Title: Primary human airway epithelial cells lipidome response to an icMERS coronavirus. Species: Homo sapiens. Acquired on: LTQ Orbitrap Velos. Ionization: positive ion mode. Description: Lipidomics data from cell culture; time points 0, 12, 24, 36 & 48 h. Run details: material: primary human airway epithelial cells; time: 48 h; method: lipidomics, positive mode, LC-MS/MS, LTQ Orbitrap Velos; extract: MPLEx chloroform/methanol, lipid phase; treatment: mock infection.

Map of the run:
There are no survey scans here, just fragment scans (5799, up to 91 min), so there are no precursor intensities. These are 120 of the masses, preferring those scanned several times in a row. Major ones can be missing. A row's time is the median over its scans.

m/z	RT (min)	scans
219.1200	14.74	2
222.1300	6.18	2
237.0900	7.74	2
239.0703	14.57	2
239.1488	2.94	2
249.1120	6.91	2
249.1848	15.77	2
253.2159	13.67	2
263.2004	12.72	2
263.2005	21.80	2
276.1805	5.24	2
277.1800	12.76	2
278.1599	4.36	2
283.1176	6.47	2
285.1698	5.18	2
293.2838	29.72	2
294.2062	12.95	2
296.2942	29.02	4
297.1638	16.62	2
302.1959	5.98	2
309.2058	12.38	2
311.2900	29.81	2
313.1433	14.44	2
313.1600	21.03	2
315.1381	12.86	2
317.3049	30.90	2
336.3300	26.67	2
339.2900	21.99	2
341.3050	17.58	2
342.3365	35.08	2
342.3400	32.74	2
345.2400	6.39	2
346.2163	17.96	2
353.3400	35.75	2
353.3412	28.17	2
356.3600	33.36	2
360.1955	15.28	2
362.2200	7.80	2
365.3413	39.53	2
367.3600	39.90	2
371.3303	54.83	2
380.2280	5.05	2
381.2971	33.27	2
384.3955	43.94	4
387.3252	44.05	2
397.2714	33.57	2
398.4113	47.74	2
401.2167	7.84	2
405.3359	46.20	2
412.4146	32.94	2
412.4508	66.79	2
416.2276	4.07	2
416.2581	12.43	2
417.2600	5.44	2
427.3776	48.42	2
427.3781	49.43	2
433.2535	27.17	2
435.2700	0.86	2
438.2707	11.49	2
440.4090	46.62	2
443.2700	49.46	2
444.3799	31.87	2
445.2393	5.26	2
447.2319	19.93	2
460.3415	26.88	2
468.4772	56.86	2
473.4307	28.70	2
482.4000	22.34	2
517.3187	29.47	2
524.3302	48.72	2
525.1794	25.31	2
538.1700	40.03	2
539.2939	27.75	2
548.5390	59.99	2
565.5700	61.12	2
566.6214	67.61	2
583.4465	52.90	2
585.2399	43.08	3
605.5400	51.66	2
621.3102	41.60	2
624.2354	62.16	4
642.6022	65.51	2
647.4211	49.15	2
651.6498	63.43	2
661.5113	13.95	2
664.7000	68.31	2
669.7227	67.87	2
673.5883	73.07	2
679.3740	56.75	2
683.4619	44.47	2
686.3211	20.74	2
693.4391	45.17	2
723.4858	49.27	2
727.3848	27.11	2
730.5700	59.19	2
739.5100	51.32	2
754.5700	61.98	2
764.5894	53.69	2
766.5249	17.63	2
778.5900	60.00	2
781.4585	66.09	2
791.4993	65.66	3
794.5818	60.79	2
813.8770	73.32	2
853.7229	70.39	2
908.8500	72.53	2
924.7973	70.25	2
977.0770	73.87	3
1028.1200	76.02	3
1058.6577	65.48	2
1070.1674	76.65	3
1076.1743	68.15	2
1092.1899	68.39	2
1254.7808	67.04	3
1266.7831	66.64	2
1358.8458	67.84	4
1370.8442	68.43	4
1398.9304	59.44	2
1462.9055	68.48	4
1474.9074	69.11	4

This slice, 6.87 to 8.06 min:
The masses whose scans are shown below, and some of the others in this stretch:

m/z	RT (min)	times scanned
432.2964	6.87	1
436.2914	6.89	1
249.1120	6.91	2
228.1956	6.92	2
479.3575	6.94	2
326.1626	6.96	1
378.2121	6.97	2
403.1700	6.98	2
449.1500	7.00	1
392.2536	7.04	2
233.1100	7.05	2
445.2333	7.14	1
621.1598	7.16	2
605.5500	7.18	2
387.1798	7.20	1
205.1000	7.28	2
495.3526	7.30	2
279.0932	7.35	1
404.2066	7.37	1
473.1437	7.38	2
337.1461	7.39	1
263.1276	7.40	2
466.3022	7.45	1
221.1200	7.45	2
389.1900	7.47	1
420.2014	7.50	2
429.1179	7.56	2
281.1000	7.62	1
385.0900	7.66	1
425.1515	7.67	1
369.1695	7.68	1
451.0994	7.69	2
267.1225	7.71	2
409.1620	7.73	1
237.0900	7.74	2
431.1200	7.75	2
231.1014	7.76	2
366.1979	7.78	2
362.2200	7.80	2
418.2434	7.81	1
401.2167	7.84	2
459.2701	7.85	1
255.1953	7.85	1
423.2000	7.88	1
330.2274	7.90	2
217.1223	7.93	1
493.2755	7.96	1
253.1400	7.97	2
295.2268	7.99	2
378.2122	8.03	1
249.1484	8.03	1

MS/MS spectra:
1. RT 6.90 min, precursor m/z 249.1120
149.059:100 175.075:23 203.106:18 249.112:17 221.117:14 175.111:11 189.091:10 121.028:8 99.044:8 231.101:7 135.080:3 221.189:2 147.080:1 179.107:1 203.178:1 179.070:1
Ion formula C14H17O4+; adduct and structure open.
Peaks: 99.044 C5H7O2+; 121.028 C7H5O2+; 149.059 C9H9O2+; 175.075 C11H11O2+; 175.111 C12H15O+; 189.091 C12H13O2+; 203.106 C13H15O2+; 221.117 C13H17O3+; 231.101 C14H15O3+; 249.112 C14H17O4+ precursor

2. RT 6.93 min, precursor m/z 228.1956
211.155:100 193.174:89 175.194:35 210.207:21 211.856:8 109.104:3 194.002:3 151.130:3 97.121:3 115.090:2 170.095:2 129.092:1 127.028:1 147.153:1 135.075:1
Ion formula C13H26NO2+; adduct and structure open. A better scan would help confirm this.

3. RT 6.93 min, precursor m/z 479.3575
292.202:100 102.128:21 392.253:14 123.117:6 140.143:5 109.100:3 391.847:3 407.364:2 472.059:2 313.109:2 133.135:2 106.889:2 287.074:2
Tentative formulas, best first: C26H47N4O4+ 0.28. Fragments with one fitting formula: 140.143 C9H18N+, 123.117 C9H15+, 102.128 C6H16N+.

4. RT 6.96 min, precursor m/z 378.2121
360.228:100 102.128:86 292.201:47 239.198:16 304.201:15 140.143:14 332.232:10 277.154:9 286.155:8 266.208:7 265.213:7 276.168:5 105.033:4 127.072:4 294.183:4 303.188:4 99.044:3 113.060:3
Fragments with one fitting formula: 140.143 C9H18N+, 102.128 C6H16N+.

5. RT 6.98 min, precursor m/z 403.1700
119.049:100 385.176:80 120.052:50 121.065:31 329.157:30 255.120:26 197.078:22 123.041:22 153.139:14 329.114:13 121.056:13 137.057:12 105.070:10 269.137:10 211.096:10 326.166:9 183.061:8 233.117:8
Fragments with one fitting formula: 153.139 C9H17N2+, 105.070 C8H9+.

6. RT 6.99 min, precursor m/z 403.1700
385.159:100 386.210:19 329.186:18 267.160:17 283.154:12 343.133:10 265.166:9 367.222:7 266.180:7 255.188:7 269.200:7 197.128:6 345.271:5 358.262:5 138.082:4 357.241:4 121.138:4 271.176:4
Tentative formulas, best first: C20H25FN4O2P+ 0.49. Losses from the precursor: H2O to 385.159.

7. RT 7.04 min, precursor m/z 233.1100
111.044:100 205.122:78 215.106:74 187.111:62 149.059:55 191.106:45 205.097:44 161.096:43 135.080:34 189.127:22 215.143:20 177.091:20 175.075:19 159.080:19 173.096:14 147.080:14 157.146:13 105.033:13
No annotation.

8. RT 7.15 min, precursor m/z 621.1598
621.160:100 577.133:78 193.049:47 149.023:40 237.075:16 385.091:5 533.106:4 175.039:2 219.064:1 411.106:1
Tentative formulas, best first: C32H29O13+ 0.64. The first would be C32H28O13 as [M+H]+. If C32H29O13+: assigned product ions: 577.133 C30H25O12+, 533.106 C28H21O11+, 385.091 C20H17O8+, 237.075 C12H13O5+, 193.049 C10H9O4+, 149.023 C8H5O3+.

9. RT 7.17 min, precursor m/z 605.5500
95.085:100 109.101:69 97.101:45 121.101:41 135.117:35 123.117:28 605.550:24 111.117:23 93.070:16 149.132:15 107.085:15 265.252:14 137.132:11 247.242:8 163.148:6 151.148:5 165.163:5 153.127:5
Ion formula C39H73O4+; adduct and structure open. Class: Glycerolipids.
Peaks: 93.070 C7H9+; 95.085 C7H11+; 97.101 C7H13+; 107.085 C8H11+; 109.101 C8H13+; 111.117 C8H15+; 121.101 C9H13+; 123.117 C9H15+; 135.117 C10H15+; 137.132 C10H17+; 149.132 C11H17+; 151.148 C11H19+; 153.127 C10H17O+; 163.148 C12H19+; 165.163 C12H21+; 247.242 C18H31+; 265.252 C18H33O+; 605.550 C39H73O4+ precursor

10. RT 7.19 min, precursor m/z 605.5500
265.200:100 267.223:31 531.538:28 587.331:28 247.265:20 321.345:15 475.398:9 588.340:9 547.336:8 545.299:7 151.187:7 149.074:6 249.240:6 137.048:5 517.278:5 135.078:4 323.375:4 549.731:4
Ion formula C39H73O4+; adduct and structure open. A better scan would help confirm this.

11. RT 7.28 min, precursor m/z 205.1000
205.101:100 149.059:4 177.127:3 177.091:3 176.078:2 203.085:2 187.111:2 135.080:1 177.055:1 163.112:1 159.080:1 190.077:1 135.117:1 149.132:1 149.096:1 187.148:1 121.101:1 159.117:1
Not annotated.

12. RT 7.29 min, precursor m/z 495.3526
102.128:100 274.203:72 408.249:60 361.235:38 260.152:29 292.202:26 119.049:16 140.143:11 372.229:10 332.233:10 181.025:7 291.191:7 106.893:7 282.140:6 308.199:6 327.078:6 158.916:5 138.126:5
Fragments with one fitting formula: 140.143 C9H18N+, 102.128 C6H16N+.

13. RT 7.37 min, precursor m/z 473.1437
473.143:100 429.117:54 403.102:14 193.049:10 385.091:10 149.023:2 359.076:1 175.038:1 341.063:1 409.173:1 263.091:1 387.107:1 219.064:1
[M+H]+ of C24H24O10; a weak lead is O=C1OCCOCCOC(=O)c2cccc(c2)C(=O)OCCOCCOC(=O)c2cccc1c2 or something close to it.
Peaks: 149.023 C8H5O3+; 193.049 C10H9O4+; 385.091 C20H17O8+; 403.102 C20H19O9+; 429.117 C22H21O9+; 473.143 C24H25O10+ precursor

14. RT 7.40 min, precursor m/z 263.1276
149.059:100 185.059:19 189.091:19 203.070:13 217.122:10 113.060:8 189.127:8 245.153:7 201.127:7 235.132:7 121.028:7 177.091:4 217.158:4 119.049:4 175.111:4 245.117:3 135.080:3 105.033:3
Ion formula C15H19O4+; adduct and structure open.
Peaks: 113.060 C6H9O2+; 121.028 C7H5O2+; 149.059 C9H9O2+; 177.091 C11H13O2+; 185.059 C12H9O2+; 189.091 C12H13O2+; 189.127 C13H17O+; 201.127 C14H17O+; 203.070 C12H11O3+; 217.122 C14H17O2+; 235.132 C14H19O3+

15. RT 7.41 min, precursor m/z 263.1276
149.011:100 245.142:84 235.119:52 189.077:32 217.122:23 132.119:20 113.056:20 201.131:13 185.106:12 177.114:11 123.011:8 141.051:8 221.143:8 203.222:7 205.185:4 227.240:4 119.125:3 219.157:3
Ion formula C15H19O4+; adduct and structure open. A better scan would help confirm this. Some main peaks are unassigned, so the spectrum may be mixed.

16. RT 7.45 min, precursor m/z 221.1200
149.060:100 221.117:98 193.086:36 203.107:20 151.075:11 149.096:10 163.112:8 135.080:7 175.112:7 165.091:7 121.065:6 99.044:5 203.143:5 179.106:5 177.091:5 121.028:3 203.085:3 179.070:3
Unassigned.

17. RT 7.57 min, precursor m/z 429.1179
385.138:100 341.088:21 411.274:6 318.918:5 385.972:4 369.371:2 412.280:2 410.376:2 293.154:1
Ion formula C22H21O9+; adduct and structure open. A better scan would help confirm this. Some main peaks are unassigned, so the spectrum may be mixed.

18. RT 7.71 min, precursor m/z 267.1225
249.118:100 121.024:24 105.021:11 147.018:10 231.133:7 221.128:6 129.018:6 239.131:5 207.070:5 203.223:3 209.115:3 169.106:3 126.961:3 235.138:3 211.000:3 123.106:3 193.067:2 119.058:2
Ion formula probably C14H19O5+. A better scan would help confirm this. Some main peaks are unassigned, so the spectrum may be mixed.

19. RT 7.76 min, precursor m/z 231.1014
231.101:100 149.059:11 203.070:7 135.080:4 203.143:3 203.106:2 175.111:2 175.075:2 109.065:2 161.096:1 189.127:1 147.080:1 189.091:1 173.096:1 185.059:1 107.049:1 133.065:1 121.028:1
Ion formula C14H15O3+; adduct and structure open.
Peaks: 107.049 C7H7O+; 109.065 C7H9O+; 121.028 C7H5O2+; 133.065 C9H9O+; 135.080 C9H11O+; 147.080 C10H11O+; 149.059 C9H9O2+; 161.096 C11H13O+; 173.096 C12H13O+; 175.075 C11H11O2+; 175.111 C12H15O+; 185.059 C12H9O2+; 189.091 C12H13O2+; 203.070 C12H11O3+; 203.106 C13H15O2+; 231.101 C14H15O3+ precursor

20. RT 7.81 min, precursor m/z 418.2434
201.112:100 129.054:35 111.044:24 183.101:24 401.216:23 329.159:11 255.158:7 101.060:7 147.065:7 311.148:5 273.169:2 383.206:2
C20H32O8, [M+NH4]+: (AA-BD)2 cylic or an isomer (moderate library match). O=C1CCCCC(=O)OCCCCOC(=O)CCCCC(=O)OCCCCO1.
Peaks: 101.060 C5H9O2+; 111.044 C6H7O2+; 129.054 C6H9O3+; 147.065 C6H11O4+; 183.101 C10H15O3+; 201.112 C10H17O4+; 255.158 C14H23O4+; 401.216 C20H33O8+

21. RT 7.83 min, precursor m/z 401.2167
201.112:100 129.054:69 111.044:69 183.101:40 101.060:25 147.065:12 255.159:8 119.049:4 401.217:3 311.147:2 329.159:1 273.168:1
Elutes with scan 20, and together they fit one molecule, C20H32O8, as [M+NH4]+ there and [M+H]+ here. The ion is then C20H33O8+.
Peaks: 101.060 C5H9O2+; 111.044 C6H7O2+; 119.049 C8H7O+; 129.054 C6H9O3+; 147.065 C6H11O4+; 183.101 C10H15O3+; 201.112 C10H17O4+; 255.159 C14H23O4+; 401.217 C20H33O8+ precursor

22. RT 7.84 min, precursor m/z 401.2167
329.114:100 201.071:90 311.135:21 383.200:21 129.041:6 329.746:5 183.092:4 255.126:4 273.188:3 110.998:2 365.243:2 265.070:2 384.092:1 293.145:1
Appears at about the same time as scan 20, and the two masses fit one molecule, C20H32O8, as [M+NH4]+ there and [M+H]+ here. The ion is then C20H33O8+.

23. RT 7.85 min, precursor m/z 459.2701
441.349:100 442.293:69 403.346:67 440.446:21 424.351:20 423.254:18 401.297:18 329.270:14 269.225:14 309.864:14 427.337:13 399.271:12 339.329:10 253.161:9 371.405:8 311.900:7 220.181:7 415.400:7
Ion formula C22H39N2O8+; adduct and structure open. This ion alone may not settle the call. Some main peaks are unassigned, so the spectrum may be mixed.

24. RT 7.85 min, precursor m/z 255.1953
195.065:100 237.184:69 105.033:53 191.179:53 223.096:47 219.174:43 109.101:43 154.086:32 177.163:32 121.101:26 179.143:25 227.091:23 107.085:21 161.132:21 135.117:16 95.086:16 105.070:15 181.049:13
C15H27O3+; most likely C15H26O3 as [M+H]+. No structure assigned.
Peaks: 95.086 C7H11+; 105.033 C7H5O+; 105.070 C8H9+; 107.085 C8H11+; 109.101 C8H13+; 121.101 C9H13+; 135.117 C10H15+; 161.132 C12H17+; 177.163 C13H21+; 179.143 C12H19O+; 191.179 C14H23+; 219.174 C15H23O+; 237.184 C15H25O2+

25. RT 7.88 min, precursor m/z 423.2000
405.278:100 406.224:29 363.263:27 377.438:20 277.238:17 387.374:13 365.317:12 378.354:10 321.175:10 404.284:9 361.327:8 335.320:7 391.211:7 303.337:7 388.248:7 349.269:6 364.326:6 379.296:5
Comes out with scan 20, and together they fit one molecule, C20H32O8, as [M+NH4]+ there and [M+Na]+ here. That would make the ion C20H32NaO8+.

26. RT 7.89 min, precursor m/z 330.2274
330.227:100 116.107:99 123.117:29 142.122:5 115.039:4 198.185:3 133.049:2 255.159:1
C17H32NO5+; most likely C17H31NO5 as [M+H]+. No structure assigned. Class: Fatty Acyls.
Peaks: 115.039 C5H7O3+; 116.107 C6H14NO+; 123.117 C9H15+; 142.122 C8H16NO+; 330.227 C17H32NO5+ precursor
Possible structures for C17H31NO5 [M+H]+ (probability): COCCN1C(C)(C)CC(OC(=O)CCCC(=O)O)CC1(C)C (in silico) 9%; COCCN1C(C)(C)CC(OC(=O)CCC(=O)OC)CC1(C)C (in silico) 6%; other 85%

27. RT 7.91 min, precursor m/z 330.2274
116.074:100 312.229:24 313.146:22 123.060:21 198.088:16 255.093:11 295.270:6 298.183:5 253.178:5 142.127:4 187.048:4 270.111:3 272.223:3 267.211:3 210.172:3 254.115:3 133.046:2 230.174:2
Ion formula probably C17H32NO5+. Some main peaks are unassigned, so the spectrum may be mixed.

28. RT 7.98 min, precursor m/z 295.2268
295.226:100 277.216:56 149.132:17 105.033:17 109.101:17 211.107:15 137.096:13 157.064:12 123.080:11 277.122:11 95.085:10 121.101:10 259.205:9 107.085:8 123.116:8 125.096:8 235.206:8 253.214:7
Ion formula C18H31O3+; adduct and structure open.
Peaks: 95.085 C7H11+; 105.033 C7H5O+; 107.085 C8H11+; 109.101 C8H13+; 121.101 C9H13+; 123.080 C8H11O+; 123.116 C9H15+; 125.096 C8H13O+; 137.096 C9H13O+; 149.132 C11H17+; 235.206 C16H27O+; 259.205 C18H27O+; 277.216 C18H29O2+; 295.226 C18H31O3+ precursor

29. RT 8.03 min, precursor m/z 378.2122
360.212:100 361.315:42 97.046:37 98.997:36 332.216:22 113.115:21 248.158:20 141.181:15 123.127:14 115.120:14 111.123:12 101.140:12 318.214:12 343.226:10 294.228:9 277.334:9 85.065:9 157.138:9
Fragments with one fitting formula: 85.065 C5H9O+.

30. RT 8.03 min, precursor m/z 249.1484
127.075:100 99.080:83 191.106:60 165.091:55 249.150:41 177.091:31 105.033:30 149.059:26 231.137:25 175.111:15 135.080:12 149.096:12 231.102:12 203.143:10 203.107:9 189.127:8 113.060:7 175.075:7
Ion formula C15H21O3+; adduct and structure open.
Peaks: 99.080 C6H11O+; 105.033 C7H5O+; 113.060 C6H9O2+; 127.075 C7H11O2+; 135.080 C9H11O+; 149.059 C9H9O2+; 149.096 C10H13O+; 165.091 C10H13O2+; 175.075 C11H11O2+; 175.111 C12H15O+; 177.091 C11H13O2+; 189.127 C13H17O+; 191.106 C12H15O2+; 203.107 C13H15O2+; 203.143 C14H19O+; 231.137 C15H19O2+; 249.150 C15H21O3+ precursor

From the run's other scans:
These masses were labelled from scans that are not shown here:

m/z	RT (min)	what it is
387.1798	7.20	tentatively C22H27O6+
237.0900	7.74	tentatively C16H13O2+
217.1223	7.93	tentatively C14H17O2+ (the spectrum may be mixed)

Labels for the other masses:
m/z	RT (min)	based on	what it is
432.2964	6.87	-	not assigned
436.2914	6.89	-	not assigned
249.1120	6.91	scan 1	C14H17O4+
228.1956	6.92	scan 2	probably C13H26NO2+
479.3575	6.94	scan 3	not assigned
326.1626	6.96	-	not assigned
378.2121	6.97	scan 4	not assigned
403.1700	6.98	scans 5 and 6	not assigned
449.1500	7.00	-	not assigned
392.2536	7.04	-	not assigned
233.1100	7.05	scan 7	not assigned
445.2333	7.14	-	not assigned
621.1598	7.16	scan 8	not assigned
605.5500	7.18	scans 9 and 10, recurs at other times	C39H73O4+ (perhaps background, or a peak's tail)
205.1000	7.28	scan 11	not assigned
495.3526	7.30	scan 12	not assigned
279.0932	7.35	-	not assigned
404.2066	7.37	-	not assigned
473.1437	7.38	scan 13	tentatively O=C1OCCOCCOC(=O)c2cccc(c2)C(=O)OCCOCCOC(=O)c2cccc1c2 or an isomer, C24H24O10 [M+H]+, usually a lab contaminant
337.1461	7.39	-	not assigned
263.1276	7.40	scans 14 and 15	C15H19O4+
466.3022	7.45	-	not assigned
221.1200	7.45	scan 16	not assigned
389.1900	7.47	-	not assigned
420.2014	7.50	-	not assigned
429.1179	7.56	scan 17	probably C22H21O9+ (the spectrum may be mixed)
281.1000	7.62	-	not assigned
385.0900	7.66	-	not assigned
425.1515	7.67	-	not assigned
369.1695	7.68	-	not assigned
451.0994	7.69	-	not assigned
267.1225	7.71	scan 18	tentatively C14H19O5+ (the spectrum may be mixed)
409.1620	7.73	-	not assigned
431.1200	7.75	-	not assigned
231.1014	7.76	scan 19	C14H15O3+
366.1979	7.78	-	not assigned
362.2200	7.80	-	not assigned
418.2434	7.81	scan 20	tentatively (AA-BD)2 cylic or an isomer, C20H32O8 [M+NH4]+, usually a lab contaminant
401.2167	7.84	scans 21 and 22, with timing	probably [M+H]+ of the molecule that gives 418.2434 (tentatively (AA-BD)2 cylic or an isomer), usually a lab contaminant
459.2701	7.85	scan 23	probably C22H39N2O8+ (the spectrum may be mixed)
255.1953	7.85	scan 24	probably C15H26O3 [M+H]+
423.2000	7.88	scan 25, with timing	probably [M+Na]+ of the molecule that gives 418.2434 (tentatively (AA-BD)2 cylic or an isomer), usually a lab contaminant
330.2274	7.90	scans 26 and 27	probably C17H31NO5 [M+H]+
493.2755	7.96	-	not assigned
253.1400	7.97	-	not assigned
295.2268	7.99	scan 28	C18H31O3+
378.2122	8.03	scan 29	not assigned
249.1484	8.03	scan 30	C15H21O3+

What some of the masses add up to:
- At 7.81 min, 3 masses probably come from one molecule, tentatively (AA-BD)2 cylic or an isomer (C20H32O8), usually a lab contaminant: 418.2434 [M+NH4]+, 401.2167 [M+H]+ and 423.2000 [M+Na]+.